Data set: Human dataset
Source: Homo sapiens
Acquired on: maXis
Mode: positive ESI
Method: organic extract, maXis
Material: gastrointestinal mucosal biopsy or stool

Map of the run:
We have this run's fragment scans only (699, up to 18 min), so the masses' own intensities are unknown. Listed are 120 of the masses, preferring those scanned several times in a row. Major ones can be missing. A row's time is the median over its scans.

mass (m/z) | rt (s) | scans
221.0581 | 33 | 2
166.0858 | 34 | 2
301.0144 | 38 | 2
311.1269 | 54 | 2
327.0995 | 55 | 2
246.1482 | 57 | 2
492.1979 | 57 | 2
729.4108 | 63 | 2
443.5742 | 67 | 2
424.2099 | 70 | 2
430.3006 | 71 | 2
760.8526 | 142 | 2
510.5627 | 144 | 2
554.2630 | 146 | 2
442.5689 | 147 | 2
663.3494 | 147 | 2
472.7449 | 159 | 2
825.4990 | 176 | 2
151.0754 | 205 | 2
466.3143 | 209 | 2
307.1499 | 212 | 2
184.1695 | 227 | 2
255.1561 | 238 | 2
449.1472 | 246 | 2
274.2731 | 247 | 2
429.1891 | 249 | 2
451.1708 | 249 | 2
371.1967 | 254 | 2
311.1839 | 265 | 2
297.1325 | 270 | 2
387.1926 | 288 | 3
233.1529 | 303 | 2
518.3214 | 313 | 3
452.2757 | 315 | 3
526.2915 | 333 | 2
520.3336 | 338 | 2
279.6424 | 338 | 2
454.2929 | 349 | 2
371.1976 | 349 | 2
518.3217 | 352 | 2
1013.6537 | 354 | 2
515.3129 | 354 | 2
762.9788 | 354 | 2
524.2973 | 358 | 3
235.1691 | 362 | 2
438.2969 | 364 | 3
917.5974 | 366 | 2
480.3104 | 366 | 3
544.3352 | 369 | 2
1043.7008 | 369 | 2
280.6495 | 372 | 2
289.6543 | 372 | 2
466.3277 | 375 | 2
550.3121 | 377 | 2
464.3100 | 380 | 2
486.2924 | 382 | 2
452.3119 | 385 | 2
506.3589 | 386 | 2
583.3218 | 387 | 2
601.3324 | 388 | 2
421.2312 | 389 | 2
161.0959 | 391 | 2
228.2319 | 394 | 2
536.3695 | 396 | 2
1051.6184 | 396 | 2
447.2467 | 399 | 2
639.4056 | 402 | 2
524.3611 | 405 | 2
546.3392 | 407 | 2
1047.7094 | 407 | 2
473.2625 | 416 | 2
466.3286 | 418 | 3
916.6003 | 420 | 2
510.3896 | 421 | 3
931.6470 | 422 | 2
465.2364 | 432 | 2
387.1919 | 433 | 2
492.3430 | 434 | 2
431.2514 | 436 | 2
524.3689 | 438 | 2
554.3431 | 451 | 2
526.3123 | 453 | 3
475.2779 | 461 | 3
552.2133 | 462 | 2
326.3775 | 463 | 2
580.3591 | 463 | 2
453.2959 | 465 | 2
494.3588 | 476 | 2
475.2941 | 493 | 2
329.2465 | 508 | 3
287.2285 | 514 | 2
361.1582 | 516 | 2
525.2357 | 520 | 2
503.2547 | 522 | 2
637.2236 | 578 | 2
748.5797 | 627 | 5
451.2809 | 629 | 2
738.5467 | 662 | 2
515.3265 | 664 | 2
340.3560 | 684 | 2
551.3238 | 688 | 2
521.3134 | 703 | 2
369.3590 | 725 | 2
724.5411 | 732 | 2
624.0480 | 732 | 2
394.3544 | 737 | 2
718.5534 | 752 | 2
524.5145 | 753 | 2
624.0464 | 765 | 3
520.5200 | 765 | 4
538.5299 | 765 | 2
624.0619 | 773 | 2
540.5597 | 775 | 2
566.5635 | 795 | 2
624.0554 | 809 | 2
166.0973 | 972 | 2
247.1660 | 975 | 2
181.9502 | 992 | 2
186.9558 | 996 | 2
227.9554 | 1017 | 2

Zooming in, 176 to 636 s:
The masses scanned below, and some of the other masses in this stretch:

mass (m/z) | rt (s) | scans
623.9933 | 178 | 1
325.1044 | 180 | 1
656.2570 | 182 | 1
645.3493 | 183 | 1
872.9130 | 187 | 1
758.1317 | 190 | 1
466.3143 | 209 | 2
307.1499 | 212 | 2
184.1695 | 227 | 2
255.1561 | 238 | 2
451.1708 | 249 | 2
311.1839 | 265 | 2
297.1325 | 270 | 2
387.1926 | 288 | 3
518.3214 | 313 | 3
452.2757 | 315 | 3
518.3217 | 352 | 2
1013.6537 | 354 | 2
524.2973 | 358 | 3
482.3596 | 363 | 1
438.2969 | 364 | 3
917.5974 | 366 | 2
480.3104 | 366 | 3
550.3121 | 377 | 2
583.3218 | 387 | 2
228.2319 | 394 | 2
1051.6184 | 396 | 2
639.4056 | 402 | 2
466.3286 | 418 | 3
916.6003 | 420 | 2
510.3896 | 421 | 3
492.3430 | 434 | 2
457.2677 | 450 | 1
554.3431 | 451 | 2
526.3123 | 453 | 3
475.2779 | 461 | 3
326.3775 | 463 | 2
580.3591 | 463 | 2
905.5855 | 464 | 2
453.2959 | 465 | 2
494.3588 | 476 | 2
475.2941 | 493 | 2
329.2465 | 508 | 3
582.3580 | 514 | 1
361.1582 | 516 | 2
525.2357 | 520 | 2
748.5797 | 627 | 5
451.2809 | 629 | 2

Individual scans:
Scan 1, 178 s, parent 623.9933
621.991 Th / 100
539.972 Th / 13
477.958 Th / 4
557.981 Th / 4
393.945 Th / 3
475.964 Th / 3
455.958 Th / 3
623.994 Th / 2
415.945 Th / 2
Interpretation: Likely inorganic or metal-containing ion.

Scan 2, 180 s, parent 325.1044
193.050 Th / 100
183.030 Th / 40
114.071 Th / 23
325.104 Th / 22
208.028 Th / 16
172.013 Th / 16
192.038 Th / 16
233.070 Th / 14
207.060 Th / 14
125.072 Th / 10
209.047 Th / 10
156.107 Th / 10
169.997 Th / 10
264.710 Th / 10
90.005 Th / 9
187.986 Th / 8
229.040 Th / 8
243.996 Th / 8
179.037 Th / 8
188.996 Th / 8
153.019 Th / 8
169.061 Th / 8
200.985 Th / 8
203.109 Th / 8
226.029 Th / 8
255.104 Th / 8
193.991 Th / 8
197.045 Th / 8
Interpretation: Ion formula probably C17H18NaO5+.
Peak formulas, by exact mass:
- 153.019: C7H5O4+
- 172.013: C8H5NaO3+•
- 183.030: C8H7O5+
- 192.038: C8H9NaO4+•
- 193.050: C10H9O4+
- 197.045: C9H9O5+
- 325.104: C17H18NaO5+ (precursor)

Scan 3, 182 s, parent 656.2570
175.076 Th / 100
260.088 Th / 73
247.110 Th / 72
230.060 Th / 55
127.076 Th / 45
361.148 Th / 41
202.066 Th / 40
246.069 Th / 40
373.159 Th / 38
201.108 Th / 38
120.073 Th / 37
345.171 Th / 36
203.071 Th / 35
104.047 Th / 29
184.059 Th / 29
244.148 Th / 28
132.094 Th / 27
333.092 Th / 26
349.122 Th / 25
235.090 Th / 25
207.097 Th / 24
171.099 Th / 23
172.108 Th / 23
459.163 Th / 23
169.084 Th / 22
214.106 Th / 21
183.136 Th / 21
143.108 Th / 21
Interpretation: Low-mass fragments fit 172.108 C7H14N3O2+, 127.076 C7H11O2+. Formula: undetermined. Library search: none.

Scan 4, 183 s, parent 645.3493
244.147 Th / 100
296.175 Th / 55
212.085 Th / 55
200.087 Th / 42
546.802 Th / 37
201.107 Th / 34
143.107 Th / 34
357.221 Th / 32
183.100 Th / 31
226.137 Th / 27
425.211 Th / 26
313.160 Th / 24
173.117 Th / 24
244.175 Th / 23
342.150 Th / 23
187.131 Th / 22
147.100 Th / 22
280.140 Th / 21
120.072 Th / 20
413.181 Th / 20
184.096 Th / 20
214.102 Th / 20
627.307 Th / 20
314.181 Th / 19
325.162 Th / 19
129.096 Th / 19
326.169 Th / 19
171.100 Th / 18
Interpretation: Low-mass fragments fit 143.107 C8H15O2+. Formula: undetermined. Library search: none.

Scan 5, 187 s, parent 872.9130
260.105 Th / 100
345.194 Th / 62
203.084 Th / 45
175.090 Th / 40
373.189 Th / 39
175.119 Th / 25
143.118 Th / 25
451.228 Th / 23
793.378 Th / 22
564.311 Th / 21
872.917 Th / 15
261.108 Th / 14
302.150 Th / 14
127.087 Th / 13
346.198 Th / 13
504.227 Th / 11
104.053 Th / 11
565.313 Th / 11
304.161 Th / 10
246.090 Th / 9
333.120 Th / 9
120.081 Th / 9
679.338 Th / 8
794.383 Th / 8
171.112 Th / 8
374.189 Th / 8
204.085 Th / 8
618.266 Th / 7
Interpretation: Low-mass fragments fit 127.087 C6H11N2O+, 120.081 C8H10N+. Formula: undetermined. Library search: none.

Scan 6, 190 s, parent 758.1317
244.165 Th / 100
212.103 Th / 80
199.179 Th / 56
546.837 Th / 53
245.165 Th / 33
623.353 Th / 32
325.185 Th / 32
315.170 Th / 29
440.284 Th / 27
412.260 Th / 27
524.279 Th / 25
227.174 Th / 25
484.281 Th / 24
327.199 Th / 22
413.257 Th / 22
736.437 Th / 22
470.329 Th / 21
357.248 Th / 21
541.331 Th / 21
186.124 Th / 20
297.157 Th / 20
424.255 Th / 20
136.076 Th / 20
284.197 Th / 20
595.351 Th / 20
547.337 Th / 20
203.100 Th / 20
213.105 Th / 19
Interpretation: Low-mass fragments fit 136.076 C8H10NO+. Commonly read as 136.076 (tyrosine immonium), though other structures fit. Formula: undetermined. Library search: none.

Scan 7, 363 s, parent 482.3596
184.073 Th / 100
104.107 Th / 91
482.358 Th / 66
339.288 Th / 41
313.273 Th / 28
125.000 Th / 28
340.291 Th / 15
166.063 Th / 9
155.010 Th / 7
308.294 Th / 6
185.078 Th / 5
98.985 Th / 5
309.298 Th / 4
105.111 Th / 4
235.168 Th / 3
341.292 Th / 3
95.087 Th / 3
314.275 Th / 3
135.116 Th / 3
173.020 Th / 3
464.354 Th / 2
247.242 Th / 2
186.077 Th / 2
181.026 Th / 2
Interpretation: [M+H]+ of C24H52NO6P. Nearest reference: LPC O-16:0; the fit is partial. (ether lysophosphatidylcholine).
Peak formulas, by exact mass:
- 98.985: H4O4P+
- 104.107: C5H14NO+
- 125.000: C2H6O4P+
- 166.063: C5H13NO3P+
- 184.073: C5H15NO4P+
- 482.358: C24H53NO6P+ (precursor)

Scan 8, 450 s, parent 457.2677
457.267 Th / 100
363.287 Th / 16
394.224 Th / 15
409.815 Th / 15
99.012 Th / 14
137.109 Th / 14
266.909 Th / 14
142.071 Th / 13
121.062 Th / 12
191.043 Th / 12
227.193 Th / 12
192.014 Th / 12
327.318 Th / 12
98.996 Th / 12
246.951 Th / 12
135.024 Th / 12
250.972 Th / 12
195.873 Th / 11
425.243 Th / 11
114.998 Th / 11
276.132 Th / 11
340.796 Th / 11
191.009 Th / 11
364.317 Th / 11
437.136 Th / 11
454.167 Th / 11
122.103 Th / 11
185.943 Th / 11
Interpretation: Ion formula probably C22H43NaO6P+. This ion alone may not settle the call.

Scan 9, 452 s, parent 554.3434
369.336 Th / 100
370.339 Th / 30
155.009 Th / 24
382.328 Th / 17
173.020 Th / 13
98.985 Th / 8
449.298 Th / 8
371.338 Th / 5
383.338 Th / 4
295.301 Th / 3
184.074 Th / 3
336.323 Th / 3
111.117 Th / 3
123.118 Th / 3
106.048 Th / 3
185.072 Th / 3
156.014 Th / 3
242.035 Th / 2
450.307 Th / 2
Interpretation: The ion is C26H53NO9P+. Likely class: Glycerophospholipids.
Peak formulas, by exact mass:
- 98.985: H4O4P+
- 155.009: C3H8O5P+
- 369.336: C23H45O3+

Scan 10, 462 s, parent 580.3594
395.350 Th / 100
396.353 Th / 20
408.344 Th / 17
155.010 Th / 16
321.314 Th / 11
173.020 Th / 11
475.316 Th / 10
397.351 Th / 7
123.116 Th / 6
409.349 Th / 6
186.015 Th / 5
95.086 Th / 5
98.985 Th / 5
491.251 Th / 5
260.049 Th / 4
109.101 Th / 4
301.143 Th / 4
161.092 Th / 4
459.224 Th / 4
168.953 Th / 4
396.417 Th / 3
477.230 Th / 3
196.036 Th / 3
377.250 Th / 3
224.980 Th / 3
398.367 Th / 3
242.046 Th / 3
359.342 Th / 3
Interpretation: The ion is C28H55NO9P+. Likely class: Glycerophospholipids.
Peak formulas, by exact mass:
- 95.086: C7H11+
- 109.101: C8H13+
- 123.116: C9H15+
- 155.010: C3H8O5P+
- 301.143: C18H21O4+
- 321.314: C22H41O+
- 395.350: C25H47O3+

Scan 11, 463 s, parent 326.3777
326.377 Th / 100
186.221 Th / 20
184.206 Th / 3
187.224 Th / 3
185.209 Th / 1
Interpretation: [M]+ of C22H48N: Didecyl-dimethylammonium, CCCCCCCCCC[N+](C)(C)CCCCCCCCCC, or an isomer much like it. Likely class: Organonitrogen compounds.
Peak formulas, by exact mass:
- 184.206: C12H26N+
- 186.221: C12H28N+
- 326.377: C22H48N+ (precursor)
Ranked candidates for C22H48N [M]+:
- Didecyl-dimethylammonium, CCCCCCCCCC[N+](C)(C)CCCCCCCCCC (0.48)
- not listed (0.52)

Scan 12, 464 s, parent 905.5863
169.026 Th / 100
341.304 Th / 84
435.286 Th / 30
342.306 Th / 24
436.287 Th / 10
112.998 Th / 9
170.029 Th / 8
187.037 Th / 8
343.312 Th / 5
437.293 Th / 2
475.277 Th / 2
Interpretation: The ion is C44H91O14P2+.
Peak formulas, by exact mass:
- 169.026: C4H10O5P+
- 187.037: C4H12O6P+
- 341.304: C21H41O3+
- 435.286: C22H44O6P+

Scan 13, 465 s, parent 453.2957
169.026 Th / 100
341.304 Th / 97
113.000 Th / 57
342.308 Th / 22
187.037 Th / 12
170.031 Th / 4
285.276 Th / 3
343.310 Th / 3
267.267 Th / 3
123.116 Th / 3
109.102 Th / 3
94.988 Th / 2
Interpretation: Tentatively CCCCCCCCCCCCCCCCCC(=O)OCC(O)COP(=O)(O)OC or a related isomer (C22H45O7P, [M+H]+). Likely class: Glycerophospholipids.
Peak formulas, by exact mass:
- 113.000: CH6O4P+
- 169.026: C4H10O5P+
- 187.037: C4H12O6P+
- 341.304: C21H41O3+
Ranked candidates for C22H45O7P [M+H]+:
- CCCCCCCCCCCCCCCCCC(=O)OCC(O)COP(=O)(O)OC (0.39)
- CCCCCCCCCCCCCCCCCC(=O)OC(CO)COP(=O)(O)OC (in silico) (0.03)
- not listed (0.58)

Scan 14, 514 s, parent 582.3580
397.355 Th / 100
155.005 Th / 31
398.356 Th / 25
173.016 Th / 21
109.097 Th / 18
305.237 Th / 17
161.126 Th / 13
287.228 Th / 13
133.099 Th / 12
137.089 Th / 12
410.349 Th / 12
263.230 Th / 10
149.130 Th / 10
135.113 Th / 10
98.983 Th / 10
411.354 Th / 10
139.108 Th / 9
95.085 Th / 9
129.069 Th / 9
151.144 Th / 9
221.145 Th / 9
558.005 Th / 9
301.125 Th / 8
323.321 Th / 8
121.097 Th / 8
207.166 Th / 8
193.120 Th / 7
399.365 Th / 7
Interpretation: Low-mass fragments fit 121.097 C4H13N2O2+. Formula: undetermined. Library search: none.

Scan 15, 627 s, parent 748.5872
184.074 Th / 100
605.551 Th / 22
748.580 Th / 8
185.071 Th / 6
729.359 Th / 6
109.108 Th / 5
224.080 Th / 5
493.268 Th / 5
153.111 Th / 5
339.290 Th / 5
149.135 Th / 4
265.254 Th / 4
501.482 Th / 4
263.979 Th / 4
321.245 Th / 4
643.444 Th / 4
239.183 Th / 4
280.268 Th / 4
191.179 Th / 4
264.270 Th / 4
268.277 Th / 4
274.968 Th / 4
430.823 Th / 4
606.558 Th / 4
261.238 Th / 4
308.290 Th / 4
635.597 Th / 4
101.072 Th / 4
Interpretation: phosphatidylcholine; PC 33:0; C41H82NO8P; [M+H]+.
Peak formulas, by exact mass:
- 339.290: C21H39O3+
- 605.551: C39H73O4+
- 748.580: C41H83NO8P+ (precursor)

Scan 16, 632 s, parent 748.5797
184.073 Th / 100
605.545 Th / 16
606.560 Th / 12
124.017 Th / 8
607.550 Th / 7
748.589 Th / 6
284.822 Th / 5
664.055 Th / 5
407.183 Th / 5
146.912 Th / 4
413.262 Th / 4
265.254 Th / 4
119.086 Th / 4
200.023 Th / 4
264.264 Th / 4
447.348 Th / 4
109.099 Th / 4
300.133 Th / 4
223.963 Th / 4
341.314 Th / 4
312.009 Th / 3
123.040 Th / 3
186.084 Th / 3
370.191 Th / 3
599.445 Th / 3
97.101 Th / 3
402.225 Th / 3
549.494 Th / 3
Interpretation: PC 33:0, C41H82NO8P, [M+H]+; phosphatidylcholine by its class-specific fragments.
Peak formulas, by exact mass:
- 124.017: C2H7NO3P+
- 184.073: C5H15NO4P+
- 265.254: C18H33O+
- 407.183: C18H32O8P+
- 606.560: C35H77NO4P+
- 748.589: C41H83NO8P+ (precursor)

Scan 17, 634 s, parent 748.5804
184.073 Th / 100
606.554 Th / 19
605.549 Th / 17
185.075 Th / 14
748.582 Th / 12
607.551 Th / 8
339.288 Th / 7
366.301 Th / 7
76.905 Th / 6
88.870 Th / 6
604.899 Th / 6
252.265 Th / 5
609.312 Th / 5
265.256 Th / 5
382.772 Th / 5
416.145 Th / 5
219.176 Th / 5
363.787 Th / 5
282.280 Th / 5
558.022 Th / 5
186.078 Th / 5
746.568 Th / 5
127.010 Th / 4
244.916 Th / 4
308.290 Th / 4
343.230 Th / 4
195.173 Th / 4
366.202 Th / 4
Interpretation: Lipid: PC 33:0 (C41H82NO8P, [M+H]+).
Peak formulas, by exact mass:
- 184.073: C5H15NO4P+
- 282.280: C18H36NO+
- 366.301: C22H40NO3+
- 605.549: C39H73O4+
- 748.582: C41H83NO8P+ (precursor)

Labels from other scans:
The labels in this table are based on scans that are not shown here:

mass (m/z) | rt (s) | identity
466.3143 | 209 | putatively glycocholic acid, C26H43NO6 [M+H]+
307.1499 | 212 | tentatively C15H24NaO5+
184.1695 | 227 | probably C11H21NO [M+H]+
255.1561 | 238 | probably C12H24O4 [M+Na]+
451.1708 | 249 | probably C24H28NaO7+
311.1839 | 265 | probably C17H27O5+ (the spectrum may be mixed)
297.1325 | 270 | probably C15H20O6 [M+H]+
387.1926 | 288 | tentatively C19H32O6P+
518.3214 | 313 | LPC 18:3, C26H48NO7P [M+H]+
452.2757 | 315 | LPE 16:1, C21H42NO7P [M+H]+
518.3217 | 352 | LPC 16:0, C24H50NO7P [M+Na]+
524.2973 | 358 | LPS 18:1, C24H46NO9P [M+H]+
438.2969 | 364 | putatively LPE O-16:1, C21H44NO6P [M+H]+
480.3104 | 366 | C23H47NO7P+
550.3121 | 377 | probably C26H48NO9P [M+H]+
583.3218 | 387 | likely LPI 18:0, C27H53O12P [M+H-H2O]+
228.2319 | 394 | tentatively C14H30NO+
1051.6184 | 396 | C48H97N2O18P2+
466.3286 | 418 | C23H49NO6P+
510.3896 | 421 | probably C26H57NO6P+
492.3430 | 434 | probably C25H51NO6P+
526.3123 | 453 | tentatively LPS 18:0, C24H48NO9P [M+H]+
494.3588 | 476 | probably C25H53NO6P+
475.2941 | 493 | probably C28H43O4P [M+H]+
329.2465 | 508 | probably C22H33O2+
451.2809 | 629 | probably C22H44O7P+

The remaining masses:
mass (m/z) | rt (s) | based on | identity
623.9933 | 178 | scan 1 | probably an inorganic or metal-containing ion
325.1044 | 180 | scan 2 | tentatively C17H18NaO5+
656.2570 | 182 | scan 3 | no label
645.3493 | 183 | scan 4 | no label
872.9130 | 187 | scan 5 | no label
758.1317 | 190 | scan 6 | no label
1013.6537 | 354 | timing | probably [2M+Na]+ of the molecule that gives 518.3217 (LPC 16:0)
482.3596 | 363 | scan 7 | tentatively LPC O-16:0 or an isomer, C24H52NO6P [M+H]+
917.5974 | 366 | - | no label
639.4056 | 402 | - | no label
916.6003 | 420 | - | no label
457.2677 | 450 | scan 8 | tentatively C22H43NaO6P+
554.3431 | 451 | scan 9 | C26H53NO9P+
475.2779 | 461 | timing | probably [M+Na]+ of the molecule that gives 453.2959 (tentatively CCCCCCCCCCCCCCCCCC(=O)OCC(O)COP(=O)(O)OC or an isomer)
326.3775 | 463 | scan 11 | Didecyl-dimethylammonium or an isomer, C22H48N [M]+, usually a lab contaminant
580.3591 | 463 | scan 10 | C28H55NO9P+
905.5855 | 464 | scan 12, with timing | probably [2M+H]+ of the molecule that gives 453.2959 (tentatively CCCCCCCCCCCCCCCCCC(=O)OCC(O)COP(=O)(O)OC or an isomer)
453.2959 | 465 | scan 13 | tentatively CCCCCCCCCCCCCCCCCC(=O)OCC(O)COP(=O)(O)OC or an isomer, C22H45O7P [M+H]+
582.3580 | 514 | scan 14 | no label
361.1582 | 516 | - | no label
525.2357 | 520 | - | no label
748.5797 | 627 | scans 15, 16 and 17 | PC 33:0, C41H82NO8P [M+H]+

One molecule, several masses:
- At 352 s, 2 masses probably come from one molecule, LPC 16:0 (C24H50NO7P): 518.3217 [M+Na]+ and 1013.6537 [2M+Na]+.
- At 465 s, 3 masses probably come from one molecule, tentatively CCCCCCCCCCCCCCCCCC(=O)OCC(O)COP(=O)(O)OC or an isomer (C22H45O7P): 453.2959 [M+H]+, 475.2779 [M+Na]+ and 905.5855 [2M+H]+.